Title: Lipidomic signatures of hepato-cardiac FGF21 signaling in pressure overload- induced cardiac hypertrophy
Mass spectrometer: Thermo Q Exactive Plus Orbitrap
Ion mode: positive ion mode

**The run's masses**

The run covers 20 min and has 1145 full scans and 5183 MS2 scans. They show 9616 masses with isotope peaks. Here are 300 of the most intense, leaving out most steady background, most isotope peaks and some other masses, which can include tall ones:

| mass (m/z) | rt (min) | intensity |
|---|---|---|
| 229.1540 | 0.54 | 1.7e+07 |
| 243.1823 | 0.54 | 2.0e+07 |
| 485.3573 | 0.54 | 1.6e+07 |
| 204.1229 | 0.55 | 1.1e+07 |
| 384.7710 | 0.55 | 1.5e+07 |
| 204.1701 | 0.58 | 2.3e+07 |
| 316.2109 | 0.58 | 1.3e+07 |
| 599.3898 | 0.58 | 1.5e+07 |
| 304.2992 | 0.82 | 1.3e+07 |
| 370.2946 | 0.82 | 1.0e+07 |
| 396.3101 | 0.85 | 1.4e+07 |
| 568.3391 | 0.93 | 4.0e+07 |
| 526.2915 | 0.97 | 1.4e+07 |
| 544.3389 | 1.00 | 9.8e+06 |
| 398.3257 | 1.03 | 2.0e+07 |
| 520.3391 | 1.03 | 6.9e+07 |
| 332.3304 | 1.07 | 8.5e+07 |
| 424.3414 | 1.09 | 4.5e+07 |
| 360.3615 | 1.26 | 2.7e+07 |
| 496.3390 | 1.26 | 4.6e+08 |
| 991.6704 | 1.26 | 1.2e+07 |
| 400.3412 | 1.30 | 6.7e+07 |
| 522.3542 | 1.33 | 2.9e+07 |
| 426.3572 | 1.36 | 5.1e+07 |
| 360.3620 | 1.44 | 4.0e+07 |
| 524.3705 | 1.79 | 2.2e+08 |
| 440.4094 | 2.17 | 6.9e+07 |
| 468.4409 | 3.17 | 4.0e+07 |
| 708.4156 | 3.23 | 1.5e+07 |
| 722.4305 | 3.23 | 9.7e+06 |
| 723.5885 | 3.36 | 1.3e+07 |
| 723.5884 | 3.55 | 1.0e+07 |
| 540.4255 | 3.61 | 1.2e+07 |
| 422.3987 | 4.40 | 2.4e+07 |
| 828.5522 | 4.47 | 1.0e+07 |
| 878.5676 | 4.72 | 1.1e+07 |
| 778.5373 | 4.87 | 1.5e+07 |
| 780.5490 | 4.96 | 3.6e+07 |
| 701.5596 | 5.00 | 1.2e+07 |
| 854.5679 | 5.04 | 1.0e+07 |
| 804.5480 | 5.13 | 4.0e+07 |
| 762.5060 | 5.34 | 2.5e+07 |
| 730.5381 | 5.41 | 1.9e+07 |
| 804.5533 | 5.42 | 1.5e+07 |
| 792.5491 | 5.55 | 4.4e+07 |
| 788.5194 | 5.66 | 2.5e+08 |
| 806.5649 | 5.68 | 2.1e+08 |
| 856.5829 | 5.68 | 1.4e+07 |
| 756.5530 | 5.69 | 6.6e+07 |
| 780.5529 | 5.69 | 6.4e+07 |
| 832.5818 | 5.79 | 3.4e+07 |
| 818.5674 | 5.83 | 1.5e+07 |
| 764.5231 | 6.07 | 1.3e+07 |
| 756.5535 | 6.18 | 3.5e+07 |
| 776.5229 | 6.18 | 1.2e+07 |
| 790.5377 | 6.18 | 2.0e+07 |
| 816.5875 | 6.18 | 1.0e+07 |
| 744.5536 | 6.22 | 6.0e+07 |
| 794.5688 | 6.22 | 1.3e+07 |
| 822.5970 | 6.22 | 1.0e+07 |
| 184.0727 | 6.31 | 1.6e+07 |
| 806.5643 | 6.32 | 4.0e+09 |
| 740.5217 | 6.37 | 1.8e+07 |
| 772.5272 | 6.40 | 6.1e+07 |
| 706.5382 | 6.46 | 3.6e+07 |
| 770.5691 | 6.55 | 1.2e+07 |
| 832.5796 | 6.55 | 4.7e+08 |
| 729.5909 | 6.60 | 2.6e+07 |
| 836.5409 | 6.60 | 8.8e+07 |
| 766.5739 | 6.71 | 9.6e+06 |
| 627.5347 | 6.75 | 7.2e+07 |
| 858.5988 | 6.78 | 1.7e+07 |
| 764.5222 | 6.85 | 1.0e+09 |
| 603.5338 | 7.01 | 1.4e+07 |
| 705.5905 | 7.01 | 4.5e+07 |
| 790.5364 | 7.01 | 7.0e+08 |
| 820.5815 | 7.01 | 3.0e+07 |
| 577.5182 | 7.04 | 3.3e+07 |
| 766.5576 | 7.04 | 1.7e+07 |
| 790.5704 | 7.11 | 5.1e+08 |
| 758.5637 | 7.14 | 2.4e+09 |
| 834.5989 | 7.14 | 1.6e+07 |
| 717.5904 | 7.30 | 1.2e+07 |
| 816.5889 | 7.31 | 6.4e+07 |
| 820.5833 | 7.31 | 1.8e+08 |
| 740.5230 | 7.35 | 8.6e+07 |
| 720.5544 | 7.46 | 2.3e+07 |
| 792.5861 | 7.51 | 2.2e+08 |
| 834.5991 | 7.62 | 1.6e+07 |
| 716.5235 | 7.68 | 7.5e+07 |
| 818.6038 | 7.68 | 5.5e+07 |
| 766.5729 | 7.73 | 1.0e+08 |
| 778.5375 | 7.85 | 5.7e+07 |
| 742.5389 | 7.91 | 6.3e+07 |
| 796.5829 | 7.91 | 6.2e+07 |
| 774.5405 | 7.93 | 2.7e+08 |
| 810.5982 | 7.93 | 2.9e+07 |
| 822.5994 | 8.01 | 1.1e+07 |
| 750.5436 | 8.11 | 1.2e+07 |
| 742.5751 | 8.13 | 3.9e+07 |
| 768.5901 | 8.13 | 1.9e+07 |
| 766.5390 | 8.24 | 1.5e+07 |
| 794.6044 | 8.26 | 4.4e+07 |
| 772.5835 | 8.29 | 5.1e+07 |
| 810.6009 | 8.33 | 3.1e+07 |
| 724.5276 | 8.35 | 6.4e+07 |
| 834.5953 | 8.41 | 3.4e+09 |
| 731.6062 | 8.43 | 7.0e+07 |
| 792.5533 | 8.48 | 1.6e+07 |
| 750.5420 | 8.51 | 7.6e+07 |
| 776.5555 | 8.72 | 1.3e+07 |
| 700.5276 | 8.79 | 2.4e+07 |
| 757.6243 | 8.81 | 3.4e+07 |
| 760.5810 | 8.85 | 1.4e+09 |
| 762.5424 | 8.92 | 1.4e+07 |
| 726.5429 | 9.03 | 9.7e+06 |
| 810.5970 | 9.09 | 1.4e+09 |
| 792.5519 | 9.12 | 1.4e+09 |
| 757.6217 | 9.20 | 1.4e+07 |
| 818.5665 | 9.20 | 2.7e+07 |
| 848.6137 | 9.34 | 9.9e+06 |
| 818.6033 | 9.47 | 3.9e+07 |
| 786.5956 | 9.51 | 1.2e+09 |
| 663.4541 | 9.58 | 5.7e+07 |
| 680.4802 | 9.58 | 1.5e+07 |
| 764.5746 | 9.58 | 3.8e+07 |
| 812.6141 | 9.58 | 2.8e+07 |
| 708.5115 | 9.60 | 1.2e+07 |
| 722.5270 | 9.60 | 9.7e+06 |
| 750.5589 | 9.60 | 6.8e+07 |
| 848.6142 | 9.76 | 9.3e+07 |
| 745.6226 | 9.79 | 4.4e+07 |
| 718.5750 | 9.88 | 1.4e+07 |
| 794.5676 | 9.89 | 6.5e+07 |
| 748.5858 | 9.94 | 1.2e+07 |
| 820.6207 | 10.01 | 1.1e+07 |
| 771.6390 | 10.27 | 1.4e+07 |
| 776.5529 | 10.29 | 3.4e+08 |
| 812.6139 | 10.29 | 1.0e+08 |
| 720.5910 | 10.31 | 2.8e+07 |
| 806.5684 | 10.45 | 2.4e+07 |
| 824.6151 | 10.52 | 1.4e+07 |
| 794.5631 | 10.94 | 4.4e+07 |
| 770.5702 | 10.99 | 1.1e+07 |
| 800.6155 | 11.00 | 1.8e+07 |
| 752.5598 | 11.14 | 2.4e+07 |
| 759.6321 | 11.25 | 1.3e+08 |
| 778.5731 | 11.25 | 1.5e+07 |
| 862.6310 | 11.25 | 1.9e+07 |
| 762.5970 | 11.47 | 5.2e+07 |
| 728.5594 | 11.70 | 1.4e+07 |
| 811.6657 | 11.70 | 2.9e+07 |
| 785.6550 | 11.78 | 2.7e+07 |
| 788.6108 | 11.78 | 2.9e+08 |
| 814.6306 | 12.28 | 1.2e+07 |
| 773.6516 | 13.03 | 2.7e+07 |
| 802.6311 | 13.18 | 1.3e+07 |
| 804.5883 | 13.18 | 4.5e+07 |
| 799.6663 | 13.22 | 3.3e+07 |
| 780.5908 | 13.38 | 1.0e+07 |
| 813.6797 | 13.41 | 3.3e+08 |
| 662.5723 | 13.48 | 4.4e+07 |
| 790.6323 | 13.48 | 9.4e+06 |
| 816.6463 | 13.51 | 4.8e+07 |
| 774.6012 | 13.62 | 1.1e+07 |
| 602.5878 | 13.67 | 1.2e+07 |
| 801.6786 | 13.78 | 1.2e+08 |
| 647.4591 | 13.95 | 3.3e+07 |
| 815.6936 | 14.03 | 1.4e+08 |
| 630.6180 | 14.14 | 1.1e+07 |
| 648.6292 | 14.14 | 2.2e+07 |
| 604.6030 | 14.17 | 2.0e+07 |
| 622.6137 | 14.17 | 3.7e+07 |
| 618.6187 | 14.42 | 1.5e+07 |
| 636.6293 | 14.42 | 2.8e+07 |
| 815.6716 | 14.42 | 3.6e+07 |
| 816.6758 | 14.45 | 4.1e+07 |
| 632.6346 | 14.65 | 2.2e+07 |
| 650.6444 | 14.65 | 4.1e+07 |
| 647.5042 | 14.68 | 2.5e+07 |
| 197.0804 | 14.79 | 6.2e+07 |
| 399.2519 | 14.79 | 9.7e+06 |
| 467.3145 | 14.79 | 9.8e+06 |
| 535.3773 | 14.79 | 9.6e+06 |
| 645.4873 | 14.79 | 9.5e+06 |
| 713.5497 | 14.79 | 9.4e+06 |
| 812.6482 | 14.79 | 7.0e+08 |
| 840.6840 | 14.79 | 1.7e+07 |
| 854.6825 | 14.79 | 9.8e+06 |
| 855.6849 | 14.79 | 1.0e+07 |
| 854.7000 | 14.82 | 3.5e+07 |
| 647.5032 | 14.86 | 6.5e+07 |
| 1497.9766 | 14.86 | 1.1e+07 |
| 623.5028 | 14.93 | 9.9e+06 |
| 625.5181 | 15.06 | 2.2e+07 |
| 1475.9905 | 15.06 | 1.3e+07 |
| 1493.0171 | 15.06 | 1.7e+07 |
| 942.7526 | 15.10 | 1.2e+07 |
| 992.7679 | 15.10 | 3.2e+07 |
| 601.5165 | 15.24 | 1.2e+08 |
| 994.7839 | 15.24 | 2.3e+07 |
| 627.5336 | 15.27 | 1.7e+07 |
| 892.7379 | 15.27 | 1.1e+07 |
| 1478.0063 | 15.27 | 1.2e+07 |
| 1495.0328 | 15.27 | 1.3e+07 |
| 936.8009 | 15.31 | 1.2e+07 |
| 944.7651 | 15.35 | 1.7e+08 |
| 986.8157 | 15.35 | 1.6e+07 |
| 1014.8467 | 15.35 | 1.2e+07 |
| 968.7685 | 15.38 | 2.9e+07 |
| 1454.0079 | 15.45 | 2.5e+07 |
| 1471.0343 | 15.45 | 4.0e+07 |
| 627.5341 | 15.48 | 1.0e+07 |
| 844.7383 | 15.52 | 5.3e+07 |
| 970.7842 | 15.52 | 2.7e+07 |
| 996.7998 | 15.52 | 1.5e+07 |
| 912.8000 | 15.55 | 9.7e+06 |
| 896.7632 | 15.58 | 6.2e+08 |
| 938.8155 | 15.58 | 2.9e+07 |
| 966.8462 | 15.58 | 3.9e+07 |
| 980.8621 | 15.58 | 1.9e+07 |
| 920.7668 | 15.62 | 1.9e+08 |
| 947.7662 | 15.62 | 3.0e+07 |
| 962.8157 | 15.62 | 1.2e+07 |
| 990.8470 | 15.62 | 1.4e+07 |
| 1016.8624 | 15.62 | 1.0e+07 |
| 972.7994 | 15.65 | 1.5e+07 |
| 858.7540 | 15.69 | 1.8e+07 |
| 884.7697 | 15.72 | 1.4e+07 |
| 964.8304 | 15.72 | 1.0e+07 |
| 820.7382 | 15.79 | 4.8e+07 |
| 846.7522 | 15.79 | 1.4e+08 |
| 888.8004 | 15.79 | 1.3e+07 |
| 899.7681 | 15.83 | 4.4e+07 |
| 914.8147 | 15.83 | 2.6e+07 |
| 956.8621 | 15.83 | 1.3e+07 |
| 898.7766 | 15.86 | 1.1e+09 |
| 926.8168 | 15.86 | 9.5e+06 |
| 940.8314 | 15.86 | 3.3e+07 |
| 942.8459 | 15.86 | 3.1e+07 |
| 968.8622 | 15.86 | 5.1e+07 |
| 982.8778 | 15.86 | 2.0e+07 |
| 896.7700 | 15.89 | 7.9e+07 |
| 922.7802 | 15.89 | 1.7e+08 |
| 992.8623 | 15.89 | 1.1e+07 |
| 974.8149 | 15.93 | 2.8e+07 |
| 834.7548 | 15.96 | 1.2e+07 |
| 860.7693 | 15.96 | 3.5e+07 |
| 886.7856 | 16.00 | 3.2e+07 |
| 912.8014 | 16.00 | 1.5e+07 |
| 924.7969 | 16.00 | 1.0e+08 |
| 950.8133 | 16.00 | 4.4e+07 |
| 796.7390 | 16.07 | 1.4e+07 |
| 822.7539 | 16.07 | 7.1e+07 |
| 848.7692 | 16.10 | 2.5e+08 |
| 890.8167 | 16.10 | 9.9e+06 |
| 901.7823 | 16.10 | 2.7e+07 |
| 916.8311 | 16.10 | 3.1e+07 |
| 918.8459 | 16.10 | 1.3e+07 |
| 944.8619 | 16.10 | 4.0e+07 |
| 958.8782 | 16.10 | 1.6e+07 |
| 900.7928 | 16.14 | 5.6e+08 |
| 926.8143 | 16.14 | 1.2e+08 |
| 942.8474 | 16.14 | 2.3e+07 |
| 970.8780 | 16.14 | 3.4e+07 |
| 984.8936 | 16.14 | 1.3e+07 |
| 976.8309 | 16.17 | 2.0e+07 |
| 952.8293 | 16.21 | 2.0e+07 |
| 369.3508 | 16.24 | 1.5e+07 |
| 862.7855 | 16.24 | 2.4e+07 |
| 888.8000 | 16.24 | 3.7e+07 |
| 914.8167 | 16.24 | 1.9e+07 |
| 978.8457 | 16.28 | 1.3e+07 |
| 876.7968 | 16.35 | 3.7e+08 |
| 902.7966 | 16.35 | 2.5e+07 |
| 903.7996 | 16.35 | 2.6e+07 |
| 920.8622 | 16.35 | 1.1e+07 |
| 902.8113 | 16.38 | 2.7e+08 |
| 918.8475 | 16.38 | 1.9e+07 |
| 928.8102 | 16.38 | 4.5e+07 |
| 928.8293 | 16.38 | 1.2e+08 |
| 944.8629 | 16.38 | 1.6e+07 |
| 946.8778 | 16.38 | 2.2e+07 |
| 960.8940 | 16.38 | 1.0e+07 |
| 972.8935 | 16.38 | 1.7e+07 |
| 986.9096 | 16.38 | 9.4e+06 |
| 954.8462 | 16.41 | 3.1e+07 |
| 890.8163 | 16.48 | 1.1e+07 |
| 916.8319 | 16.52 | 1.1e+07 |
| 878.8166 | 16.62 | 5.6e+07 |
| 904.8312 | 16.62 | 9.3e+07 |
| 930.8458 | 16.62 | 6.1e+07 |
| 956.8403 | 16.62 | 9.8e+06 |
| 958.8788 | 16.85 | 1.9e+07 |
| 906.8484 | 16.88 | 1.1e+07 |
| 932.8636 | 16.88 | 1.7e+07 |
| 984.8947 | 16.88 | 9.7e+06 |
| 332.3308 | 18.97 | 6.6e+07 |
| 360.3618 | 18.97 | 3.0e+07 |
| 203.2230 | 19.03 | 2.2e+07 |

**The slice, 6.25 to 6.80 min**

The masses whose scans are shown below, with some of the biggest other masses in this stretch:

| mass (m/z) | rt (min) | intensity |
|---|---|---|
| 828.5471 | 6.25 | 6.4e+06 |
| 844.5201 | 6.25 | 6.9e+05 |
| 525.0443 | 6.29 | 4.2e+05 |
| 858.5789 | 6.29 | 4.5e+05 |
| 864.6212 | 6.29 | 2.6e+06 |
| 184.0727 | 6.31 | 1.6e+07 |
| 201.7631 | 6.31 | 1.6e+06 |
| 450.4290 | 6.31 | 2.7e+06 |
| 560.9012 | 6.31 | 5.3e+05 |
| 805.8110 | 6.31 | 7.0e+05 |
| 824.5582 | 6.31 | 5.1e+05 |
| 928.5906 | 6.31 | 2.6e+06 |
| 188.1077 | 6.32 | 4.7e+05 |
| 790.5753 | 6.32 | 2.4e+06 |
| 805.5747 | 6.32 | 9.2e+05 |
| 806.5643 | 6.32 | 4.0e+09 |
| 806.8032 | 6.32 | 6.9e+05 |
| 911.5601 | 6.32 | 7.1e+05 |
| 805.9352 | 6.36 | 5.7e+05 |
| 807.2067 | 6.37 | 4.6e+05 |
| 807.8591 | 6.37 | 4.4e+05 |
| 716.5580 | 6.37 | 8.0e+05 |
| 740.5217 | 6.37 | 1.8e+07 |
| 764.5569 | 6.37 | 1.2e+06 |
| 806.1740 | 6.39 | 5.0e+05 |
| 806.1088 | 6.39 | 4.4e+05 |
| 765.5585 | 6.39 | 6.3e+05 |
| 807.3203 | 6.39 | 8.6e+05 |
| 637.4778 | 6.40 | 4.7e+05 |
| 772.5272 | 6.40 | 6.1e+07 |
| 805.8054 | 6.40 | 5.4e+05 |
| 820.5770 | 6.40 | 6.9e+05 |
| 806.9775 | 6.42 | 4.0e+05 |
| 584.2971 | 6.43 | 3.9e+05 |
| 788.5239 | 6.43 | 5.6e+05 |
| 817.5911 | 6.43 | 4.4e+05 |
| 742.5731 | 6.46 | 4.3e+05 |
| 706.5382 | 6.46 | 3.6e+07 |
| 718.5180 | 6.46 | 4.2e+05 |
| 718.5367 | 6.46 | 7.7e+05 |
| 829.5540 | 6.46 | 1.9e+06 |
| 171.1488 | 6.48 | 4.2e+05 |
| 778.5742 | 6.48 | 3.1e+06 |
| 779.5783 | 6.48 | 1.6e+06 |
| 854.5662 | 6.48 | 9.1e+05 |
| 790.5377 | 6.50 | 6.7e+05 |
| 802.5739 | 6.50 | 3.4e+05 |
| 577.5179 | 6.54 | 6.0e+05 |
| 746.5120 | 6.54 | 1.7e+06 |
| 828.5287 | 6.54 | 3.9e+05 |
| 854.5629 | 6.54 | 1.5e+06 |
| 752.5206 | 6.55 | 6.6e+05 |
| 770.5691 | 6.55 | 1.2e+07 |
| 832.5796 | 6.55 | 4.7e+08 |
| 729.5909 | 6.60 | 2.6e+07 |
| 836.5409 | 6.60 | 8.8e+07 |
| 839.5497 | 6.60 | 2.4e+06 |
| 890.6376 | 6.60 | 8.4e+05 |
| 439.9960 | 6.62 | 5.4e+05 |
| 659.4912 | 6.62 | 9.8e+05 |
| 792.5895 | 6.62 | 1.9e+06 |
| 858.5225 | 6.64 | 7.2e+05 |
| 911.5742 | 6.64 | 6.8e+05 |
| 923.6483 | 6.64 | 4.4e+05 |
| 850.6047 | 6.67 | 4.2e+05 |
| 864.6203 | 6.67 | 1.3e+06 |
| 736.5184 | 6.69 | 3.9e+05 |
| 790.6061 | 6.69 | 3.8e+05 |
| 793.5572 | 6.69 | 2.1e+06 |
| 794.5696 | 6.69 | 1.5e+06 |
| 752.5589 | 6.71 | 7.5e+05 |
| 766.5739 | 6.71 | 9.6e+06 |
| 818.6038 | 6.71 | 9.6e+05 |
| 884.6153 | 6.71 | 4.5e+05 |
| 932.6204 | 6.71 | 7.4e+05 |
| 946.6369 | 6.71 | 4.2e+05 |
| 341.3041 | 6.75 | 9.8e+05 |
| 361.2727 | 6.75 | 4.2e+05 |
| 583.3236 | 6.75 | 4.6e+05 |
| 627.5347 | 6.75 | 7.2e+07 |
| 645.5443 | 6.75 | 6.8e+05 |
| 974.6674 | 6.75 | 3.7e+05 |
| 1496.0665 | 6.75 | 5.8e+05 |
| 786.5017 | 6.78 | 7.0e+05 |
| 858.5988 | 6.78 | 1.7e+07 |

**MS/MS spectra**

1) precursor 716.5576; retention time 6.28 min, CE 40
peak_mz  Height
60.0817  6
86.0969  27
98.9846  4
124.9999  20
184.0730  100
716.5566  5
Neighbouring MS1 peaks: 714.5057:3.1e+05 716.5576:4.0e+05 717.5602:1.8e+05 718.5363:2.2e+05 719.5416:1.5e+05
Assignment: Fragments: 124.9999 C2H6O4P+, 86.0969 C5H12N+, 60.0817 C3H10N+. Level 3: PC O-32:2 | C40H78NO7P | [M+H]+.

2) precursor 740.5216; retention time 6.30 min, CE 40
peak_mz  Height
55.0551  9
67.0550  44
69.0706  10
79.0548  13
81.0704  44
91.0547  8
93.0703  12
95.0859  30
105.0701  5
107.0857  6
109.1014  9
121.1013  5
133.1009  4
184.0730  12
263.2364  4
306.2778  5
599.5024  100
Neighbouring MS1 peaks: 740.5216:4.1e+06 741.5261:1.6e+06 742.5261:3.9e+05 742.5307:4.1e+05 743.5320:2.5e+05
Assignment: Assigned ions: 599.5024 C39H67O4+, 95.0859 C7H11+, 81.0704 C6H9+, 67.0550 C5H7+. The ion is C41H75NO8P+.

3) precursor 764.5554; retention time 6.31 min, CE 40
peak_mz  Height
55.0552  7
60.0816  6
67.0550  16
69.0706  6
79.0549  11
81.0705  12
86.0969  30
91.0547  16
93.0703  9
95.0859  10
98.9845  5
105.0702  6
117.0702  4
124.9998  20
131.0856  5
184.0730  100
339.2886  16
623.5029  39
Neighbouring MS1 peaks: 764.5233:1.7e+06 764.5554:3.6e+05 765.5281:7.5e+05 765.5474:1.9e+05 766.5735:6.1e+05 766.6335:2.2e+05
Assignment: Assigned product ions: 339.2886 C21H39O3+, 124.9998 C2H6O4P+, 91.0547 C7H7+, 86.0969 C5H12N+, 81.0705 C6H9+, 67.0550 C5H7+. C44H79NO7P+; most likely C44H78NO7P as [M+H]+. No structure assigned.

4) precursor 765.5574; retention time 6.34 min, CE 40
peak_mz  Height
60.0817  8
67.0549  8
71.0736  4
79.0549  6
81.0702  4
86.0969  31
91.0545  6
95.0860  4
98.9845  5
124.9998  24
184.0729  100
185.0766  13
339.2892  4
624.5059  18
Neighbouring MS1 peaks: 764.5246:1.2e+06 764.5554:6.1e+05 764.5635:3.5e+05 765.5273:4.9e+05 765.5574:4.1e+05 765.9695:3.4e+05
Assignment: Tentatively the lipid PC O-36:6 (C44H78NO7P, [M+H]+). What was isolated is the M+1 isotope of that ion. The spectrum may be mixed.

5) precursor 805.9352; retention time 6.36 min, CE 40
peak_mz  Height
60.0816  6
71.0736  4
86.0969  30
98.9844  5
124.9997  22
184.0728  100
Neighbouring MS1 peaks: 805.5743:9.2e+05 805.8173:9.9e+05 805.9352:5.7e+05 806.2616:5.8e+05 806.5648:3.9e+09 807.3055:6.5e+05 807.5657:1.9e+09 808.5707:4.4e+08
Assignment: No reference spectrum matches. Formula: undetermined. By mass alone: 86.0969 C5H12N+, 60.0816 C3H10N+. The spectrum may be mixed.

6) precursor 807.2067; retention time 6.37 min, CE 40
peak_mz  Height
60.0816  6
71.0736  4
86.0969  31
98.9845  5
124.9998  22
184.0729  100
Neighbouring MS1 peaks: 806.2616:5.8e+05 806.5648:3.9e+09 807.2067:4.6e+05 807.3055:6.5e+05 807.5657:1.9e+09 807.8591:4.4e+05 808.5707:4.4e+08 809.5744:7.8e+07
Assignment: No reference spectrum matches. Formula: undetermined. By mass alone: 86.0969 C5H12N+, 60.0816 C3H10N+. The spectrum may be mixed.

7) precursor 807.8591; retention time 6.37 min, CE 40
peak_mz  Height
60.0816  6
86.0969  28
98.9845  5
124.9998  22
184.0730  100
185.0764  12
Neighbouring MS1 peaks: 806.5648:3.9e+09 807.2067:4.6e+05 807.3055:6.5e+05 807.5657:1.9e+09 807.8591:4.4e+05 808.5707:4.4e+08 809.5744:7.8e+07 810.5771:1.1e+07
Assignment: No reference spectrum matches. Formula: undetermined. By mass alone: 86.0969 C5H12N+, 60.0816 C3H10N+. The spectrum may be mixed.

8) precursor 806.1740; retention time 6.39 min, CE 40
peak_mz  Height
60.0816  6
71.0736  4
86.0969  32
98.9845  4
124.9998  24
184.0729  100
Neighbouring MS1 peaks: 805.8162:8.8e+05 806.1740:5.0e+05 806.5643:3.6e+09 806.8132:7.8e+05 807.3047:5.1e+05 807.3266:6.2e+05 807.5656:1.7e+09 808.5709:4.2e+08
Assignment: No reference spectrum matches. Formula: undetermined. By mass alone: 86.0969 C5H12N+, 60.0816 C3H10N+. The spectrum may be mixed.

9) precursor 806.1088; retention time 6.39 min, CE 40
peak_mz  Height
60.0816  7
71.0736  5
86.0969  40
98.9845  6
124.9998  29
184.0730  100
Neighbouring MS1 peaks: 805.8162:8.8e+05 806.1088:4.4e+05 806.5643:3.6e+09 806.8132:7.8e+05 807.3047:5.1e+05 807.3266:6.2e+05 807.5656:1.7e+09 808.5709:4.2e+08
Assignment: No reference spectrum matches. Formula: undetermined. By mass alone: 86.0969 C5H12N+, 60.0816 C3H10N+. The spectrum may be mixed.

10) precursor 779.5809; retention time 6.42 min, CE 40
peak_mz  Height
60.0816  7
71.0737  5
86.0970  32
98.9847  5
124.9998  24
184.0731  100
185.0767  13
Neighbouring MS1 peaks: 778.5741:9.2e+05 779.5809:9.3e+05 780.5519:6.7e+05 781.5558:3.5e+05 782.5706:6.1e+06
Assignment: Best ion formula, uncertain: C45H81NO7P+.

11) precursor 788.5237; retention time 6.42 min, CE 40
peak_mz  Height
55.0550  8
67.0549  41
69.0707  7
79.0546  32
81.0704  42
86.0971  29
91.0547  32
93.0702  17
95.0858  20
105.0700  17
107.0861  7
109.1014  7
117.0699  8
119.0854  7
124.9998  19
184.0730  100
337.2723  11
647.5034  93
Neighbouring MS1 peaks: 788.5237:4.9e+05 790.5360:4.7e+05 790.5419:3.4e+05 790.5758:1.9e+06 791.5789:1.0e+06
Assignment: Fragments: 81.0704 C6H9+, 67.0549 C5H7+. The ion is C45H75NO8P+.

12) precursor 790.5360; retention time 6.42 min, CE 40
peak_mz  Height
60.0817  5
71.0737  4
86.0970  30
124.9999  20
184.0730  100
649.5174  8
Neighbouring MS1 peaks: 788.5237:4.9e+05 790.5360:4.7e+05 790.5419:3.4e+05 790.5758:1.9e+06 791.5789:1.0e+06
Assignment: Fragments: 124.9999 C2H6O4P+, 86.0970 C5H12N+. The ion is C45H77NO8P+. Class: Glycerophospholipids.

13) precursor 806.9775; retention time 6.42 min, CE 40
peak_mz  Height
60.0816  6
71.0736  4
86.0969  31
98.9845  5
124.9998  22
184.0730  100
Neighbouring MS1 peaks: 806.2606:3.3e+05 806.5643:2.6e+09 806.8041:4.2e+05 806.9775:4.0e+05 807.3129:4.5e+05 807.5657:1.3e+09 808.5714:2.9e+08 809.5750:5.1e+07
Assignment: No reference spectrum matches. Formula: undetermined. By mass alone: 86.0969 C5H12N+, 60.0816 C3H10N+. The spectrum may be mixed.

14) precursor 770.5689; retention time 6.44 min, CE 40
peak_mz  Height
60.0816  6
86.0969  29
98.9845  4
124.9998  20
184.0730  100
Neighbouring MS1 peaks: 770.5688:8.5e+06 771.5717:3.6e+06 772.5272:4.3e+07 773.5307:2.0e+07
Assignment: Fragment formulas: 124.9998 C2H6O4P+, 86.0969 C5H12N+, 60.0816 C3H10N+. The ion is C43H81NO8P+.

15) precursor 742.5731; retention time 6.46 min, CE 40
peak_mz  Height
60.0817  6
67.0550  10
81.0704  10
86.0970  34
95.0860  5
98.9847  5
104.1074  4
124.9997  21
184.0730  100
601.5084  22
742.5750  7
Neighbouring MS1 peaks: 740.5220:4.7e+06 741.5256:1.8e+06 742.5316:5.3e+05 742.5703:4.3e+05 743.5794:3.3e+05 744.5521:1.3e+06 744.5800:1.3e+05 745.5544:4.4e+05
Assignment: Assigned ions: 124.9997 C2H6O4P+, 86.0970 C5H12N+, 67.0550 C5H7+. Probably PC O-34:3, C42H80NO7P, as [M+H]+. The spectrum may be mixed.

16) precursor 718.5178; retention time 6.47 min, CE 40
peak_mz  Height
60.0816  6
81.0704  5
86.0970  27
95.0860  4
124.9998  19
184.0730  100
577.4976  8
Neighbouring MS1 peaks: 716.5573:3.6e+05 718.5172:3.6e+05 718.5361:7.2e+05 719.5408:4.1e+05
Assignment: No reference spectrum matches. Ranked ion formulas (unconfirmed): C42H73NO6P+ 0.23. By mass alone: 86.0970 C5H12N+, 60.0816 C3H10N+. The spectrum may be mixed.

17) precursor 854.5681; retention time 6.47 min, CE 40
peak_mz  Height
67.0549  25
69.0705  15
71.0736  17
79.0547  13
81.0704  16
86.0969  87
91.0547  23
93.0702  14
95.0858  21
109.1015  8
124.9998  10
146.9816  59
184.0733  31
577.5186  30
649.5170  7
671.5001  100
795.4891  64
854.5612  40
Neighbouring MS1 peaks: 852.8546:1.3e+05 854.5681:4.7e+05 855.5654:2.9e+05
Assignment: Assigned ions: 146.9816 C2H5NaO4P+, 86.0969 C5H12N+, 67.0549 C5H7+. C48H82NNaO8P+; most likely C48H82NO8P as [M+Na]+. No structure assigned.

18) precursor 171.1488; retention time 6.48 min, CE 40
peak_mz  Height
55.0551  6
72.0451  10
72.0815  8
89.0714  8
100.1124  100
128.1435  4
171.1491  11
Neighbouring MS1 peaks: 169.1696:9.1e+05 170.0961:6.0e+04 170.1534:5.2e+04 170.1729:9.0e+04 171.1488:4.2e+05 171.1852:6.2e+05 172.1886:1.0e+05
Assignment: Peaks explained: 100.1124 C6H14N+, 89.0714 C3H9N2O+, 72.0815 C4H10N+, 72.0451 C3H6NO+. C9H19N2O+; most likely C9H18N2O as [M+H]+. No structure assigned. The spectrum may be mixed.
Structure candidates for C9H18N2O [M+H]+, most likely first: 0.21 2-amino-N-cyclohexylpropanamide, CC(N)C(=O)NC1CCCCC1; 0.79 other

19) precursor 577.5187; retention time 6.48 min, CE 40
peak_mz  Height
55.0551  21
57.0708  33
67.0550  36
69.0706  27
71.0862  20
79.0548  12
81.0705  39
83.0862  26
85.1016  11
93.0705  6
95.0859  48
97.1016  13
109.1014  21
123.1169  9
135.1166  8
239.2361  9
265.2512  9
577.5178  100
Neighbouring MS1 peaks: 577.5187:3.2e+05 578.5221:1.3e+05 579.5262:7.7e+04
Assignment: Fragments: 95.0859 C7H11+, 81.0705 C6H9+. The ion is C37H69O4+. Class: Glycerolipids.

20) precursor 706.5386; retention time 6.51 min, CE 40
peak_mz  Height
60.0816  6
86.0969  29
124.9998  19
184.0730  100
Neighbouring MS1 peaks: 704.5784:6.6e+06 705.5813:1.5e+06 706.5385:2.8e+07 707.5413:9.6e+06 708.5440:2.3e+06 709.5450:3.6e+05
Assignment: Assigned ions: 124.9998 C2H6O4P+, 86.0969 C5H12N+, 60.0816 C3H10N+. Lipid: PC 30:0 (C38H76NO8P, [M+H]+).

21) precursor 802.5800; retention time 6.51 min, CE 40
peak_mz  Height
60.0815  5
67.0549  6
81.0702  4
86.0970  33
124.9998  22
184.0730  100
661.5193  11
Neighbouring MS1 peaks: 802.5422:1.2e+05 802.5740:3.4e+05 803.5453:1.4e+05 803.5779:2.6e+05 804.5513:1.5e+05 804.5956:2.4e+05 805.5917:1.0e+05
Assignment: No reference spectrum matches. Formula: undetermined. By mass alone: 86.0970 C5H12N+, 67.0549 C5H7+, 60.0815 C3H10N+.

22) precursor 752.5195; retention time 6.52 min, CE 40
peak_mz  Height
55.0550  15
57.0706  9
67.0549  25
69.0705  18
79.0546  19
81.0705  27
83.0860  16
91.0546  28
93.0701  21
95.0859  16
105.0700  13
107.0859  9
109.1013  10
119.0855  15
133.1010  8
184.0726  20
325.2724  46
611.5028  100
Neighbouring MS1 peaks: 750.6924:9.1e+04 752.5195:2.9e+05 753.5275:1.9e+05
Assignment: The ion is C42H75NO8P+.

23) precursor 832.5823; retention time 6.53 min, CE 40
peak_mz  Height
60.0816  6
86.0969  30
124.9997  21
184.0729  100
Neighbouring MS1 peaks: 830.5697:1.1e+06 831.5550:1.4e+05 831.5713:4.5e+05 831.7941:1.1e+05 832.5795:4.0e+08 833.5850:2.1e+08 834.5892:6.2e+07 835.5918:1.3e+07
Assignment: Fragments: 124.9997 C2H6O4P+, 86.0969 C5H12N+. phosphatidylcholine; PC 40:7; C48H82NO8P; [M+H]+.

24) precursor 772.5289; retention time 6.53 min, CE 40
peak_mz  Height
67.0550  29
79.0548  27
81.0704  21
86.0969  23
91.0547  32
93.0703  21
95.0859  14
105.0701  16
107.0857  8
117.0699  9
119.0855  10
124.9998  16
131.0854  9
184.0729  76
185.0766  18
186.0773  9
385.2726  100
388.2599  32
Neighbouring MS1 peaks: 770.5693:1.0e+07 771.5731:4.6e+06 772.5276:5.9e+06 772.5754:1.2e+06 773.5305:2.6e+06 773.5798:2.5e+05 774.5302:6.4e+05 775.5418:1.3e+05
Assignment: Assigned ions: 388.2599 C20H39NO4P+, 91.0547 C7H7+. The ion is C45H75NO7P+.

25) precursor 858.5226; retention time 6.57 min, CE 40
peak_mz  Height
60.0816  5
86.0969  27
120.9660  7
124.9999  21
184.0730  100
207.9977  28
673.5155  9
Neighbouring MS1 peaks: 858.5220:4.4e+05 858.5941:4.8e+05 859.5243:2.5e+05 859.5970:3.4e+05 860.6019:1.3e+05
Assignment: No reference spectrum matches. Formula: undetermined. By mass alone: 86.0969 C5H12N+, 60.0816 C3H10N+. The spectrum may be mixed.

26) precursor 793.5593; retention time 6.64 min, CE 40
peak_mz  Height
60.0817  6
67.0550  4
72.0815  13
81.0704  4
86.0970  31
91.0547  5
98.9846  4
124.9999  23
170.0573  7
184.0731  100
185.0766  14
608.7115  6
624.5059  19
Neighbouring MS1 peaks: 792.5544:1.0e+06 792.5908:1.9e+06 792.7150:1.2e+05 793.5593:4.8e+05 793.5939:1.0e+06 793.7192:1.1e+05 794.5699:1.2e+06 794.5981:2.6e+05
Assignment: Best ion formula, uncertain: C45H79NO8P+. The spectrum may be mixed.

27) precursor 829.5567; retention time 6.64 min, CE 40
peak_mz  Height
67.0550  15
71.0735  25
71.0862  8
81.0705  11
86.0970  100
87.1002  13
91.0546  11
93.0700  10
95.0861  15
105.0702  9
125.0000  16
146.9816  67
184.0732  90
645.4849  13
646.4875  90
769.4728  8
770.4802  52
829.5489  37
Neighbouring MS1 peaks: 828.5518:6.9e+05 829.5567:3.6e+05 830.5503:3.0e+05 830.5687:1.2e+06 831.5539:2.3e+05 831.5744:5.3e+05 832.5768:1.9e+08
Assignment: Best ion formula, uncertain: C46H80NNaO8P+. Class: Glycerophospholipids. What was isolated is the M+1 isotope of that ion.

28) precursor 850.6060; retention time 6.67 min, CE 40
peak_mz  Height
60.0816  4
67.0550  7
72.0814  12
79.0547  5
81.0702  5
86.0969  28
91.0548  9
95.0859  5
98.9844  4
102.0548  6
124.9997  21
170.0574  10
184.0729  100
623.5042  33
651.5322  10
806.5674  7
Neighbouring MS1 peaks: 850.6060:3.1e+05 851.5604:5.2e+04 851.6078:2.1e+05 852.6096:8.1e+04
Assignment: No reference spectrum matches. Formula: undetermined. By mass alone: 102.0548 C4H8NO2+, 91.0548 C7H7+, 86.0969 C5H12N+, 72.0814 C4H10N+, 67.0550 C5H7+.

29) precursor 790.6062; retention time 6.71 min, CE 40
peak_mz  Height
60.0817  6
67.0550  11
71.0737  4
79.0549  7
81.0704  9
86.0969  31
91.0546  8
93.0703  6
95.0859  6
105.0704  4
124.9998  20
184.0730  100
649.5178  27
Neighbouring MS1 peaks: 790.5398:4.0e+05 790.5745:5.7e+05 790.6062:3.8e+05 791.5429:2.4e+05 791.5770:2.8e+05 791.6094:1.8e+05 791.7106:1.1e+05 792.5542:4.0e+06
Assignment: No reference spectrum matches. Formula: undetermined. By mass alone: 91.0546 C7H7+, 86.0969 C5H12N+, 81.0704 C6H9+, 79.0549 C6H7+, 67.0550 C5H7+. The spectrum may be mixed.

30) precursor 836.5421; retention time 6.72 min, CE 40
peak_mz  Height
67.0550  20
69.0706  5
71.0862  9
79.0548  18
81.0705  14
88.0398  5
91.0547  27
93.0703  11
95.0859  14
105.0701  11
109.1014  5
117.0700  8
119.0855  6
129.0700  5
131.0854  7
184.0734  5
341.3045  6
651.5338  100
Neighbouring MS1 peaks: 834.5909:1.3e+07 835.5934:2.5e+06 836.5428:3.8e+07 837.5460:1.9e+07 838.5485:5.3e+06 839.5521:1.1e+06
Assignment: Assigned ions: 91.0547 C7H7+, 67.0550 C5H7+. [M+H]+ of PS 40:6, C46H78NO10P (rule-based lipid annotation).

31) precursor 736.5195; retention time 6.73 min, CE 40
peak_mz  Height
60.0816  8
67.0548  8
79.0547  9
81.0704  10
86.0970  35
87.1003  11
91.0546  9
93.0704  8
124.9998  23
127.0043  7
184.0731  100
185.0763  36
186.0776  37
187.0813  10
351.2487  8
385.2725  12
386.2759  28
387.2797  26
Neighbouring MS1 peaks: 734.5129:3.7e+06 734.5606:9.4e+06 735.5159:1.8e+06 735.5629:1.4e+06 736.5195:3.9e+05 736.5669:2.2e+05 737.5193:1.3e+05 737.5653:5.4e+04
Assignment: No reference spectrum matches. Formula: undetermined. By mass alone: 93.0704 C7H9+, 91.0546 C7H7+, 86.0970 C5H12N+, 81.0704 C6H9+, 79.0547 C6H7+.

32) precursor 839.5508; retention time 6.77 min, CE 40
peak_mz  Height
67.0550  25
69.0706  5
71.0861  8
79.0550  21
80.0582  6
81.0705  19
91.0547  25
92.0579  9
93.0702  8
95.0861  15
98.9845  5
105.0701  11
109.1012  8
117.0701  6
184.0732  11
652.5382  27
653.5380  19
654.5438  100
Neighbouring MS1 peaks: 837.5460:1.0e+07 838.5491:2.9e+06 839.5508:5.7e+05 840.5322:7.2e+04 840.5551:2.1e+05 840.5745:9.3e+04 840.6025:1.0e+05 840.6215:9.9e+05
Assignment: The ion is C48H81NaO8P+. Another ion of the same compound would help confirm this.

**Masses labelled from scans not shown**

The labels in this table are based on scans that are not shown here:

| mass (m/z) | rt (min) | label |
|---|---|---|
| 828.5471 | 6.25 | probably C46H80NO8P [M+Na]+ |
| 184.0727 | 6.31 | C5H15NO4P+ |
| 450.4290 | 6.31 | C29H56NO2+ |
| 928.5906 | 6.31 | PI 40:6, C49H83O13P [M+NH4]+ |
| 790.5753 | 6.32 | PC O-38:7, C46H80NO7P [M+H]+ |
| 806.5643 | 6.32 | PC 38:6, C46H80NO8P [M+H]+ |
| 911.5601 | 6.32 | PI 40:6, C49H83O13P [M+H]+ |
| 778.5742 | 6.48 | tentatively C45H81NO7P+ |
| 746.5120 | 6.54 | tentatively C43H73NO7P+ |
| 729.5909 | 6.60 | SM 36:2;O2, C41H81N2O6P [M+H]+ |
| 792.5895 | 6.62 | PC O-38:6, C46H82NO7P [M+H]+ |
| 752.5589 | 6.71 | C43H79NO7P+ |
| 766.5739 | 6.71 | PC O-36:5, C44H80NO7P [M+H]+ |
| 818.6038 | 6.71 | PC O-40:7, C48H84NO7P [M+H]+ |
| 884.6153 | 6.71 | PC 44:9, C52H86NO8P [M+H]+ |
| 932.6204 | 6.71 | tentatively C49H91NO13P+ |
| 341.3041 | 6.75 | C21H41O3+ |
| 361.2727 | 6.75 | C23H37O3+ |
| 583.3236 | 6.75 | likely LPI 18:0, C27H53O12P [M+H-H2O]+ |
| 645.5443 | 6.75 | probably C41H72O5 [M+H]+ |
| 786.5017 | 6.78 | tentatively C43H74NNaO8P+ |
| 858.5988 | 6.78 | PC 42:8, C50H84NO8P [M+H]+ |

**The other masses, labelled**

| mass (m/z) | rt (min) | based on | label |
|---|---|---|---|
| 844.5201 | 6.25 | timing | probably [M+K]+ of the molecule that gives 828.5471 (C46H80NO8P) |
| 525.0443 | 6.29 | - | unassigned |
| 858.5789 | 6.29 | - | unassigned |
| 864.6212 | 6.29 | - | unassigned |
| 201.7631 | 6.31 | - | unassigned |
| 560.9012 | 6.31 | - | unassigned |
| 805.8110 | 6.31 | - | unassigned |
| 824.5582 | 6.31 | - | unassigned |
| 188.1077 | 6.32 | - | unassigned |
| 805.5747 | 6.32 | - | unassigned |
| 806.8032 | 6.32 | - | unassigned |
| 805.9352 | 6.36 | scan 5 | unassigned |
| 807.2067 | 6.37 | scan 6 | unassigned |
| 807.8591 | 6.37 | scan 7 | unassigned |
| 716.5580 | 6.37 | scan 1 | PC O-32:2, C40H78NO7P [M+H]+ |
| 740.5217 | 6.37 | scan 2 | C41H75NO8P+ |
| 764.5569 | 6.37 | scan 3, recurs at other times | probably C44H78NO7P [M+H]+ (perhaps background, or a peak's tail) |
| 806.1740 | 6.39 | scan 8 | unassigned |
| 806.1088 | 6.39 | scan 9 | unassigned |
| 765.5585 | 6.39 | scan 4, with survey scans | probably an isotope peak of 764.5569 |
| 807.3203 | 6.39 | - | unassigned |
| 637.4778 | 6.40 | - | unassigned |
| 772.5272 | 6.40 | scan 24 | C45H75NO7P+ |
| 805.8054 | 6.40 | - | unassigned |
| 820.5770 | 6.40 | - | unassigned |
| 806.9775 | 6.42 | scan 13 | unassigned |
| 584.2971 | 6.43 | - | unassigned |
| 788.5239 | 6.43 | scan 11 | C45H75NO8P+ |
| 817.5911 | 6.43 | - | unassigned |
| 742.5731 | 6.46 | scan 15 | likely PC O-34:3, C42H80NO7P [M+H]+ (the spectrum may be mixed) |
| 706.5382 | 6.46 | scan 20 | PC 30:0, C38H76NO8P [M+H]+ |
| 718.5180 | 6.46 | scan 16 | unassigned |
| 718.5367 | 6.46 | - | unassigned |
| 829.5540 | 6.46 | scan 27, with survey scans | probably an isotope peak of 828.5480 |
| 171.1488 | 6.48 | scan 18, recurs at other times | probably C9H18N2O [M+H]+ (the spectrum may be mixed) (perhaps background, or a peak's tail) |
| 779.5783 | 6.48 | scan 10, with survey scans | probably an isotope peak of 778.5742 |
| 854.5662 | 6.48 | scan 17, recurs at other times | probably C48H82NO8P [M+Na]+ (perhaps background, or a peak's tail) |
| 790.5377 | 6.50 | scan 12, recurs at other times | C45H77NO8P+ (perhaps background, or a peak's tail) |
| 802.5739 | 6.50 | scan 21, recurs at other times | unassigned (perhaps background, or a peak's tail) |
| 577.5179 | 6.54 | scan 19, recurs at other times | C37H69O4+ (perhaps background, or a peak's tail) |
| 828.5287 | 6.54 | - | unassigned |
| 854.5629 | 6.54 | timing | probably [M+Na]+ of the molecule that gives 832.5796 (PC 40:7) |
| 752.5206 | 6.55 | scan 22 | C42H75NO8P+ |
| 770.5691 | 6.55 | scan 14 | C43H81NO8P+ |
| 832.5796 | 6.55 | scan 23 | PC 40:7, C48H82NO8P [M+H]+ |
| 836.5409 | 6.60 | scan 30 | PS 40:6, C46H78NO10P [M+H]+ |
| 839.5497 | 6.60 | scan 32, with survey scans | probably an isotope peak of 836.5409, and not the ion that its scan alone suggests |
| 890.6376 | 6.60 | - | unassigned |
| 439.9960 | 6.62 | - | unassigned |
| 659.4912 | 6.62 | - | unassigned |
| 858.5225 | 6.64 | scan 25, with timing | probably [M+Na]+ of the molecule that gives 836.5409 (PS 40:6) |
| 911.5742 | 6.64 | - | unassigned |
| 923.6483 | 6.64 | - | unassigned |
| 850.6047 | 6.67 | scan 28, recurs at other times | unassigned (perhaps background, or a peak's tail) |
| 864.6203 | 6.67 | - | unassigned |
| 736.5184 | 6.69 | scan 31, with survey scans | probably an isotope peak of 734.5125 |
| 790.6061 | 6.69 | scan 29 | unassigned |
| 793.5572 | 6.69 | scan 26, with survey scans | probably an isotope peak of 792.5538 |
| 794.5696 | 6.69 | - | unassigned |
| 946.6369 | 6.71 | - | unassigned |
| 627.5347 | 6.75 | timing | probably [M+H-H2O]+ of the molecule that gives 645.5443 (C41H72O5) |
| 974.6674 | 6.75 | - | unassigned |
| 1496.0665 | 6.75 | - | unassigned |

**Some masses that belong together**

- At 6.25 min, 2 masses probably come from one molecule, C46H80NO8P: 828.5471 [M+Na]+ and 844.5201 [M+K]+.
- At 6.55 min, 2 masses probably come from one molecule, PC 40:7 (C48H82NO8P): 832.5796 [M+H]+ and 854.5629 [M+Na]+.
- At 6.60 min, 2 masses probably come from one molecule, PS 40:6 (C46H78NO10P): 836.5409 [M+H]+ and 858.5225 [M+Na]+.
- At 6.75 min, 2 masses probably come from one molecule, C41H72O5: 645.5443 [M+H]+ and 627.5347 [M+H-H2O]+.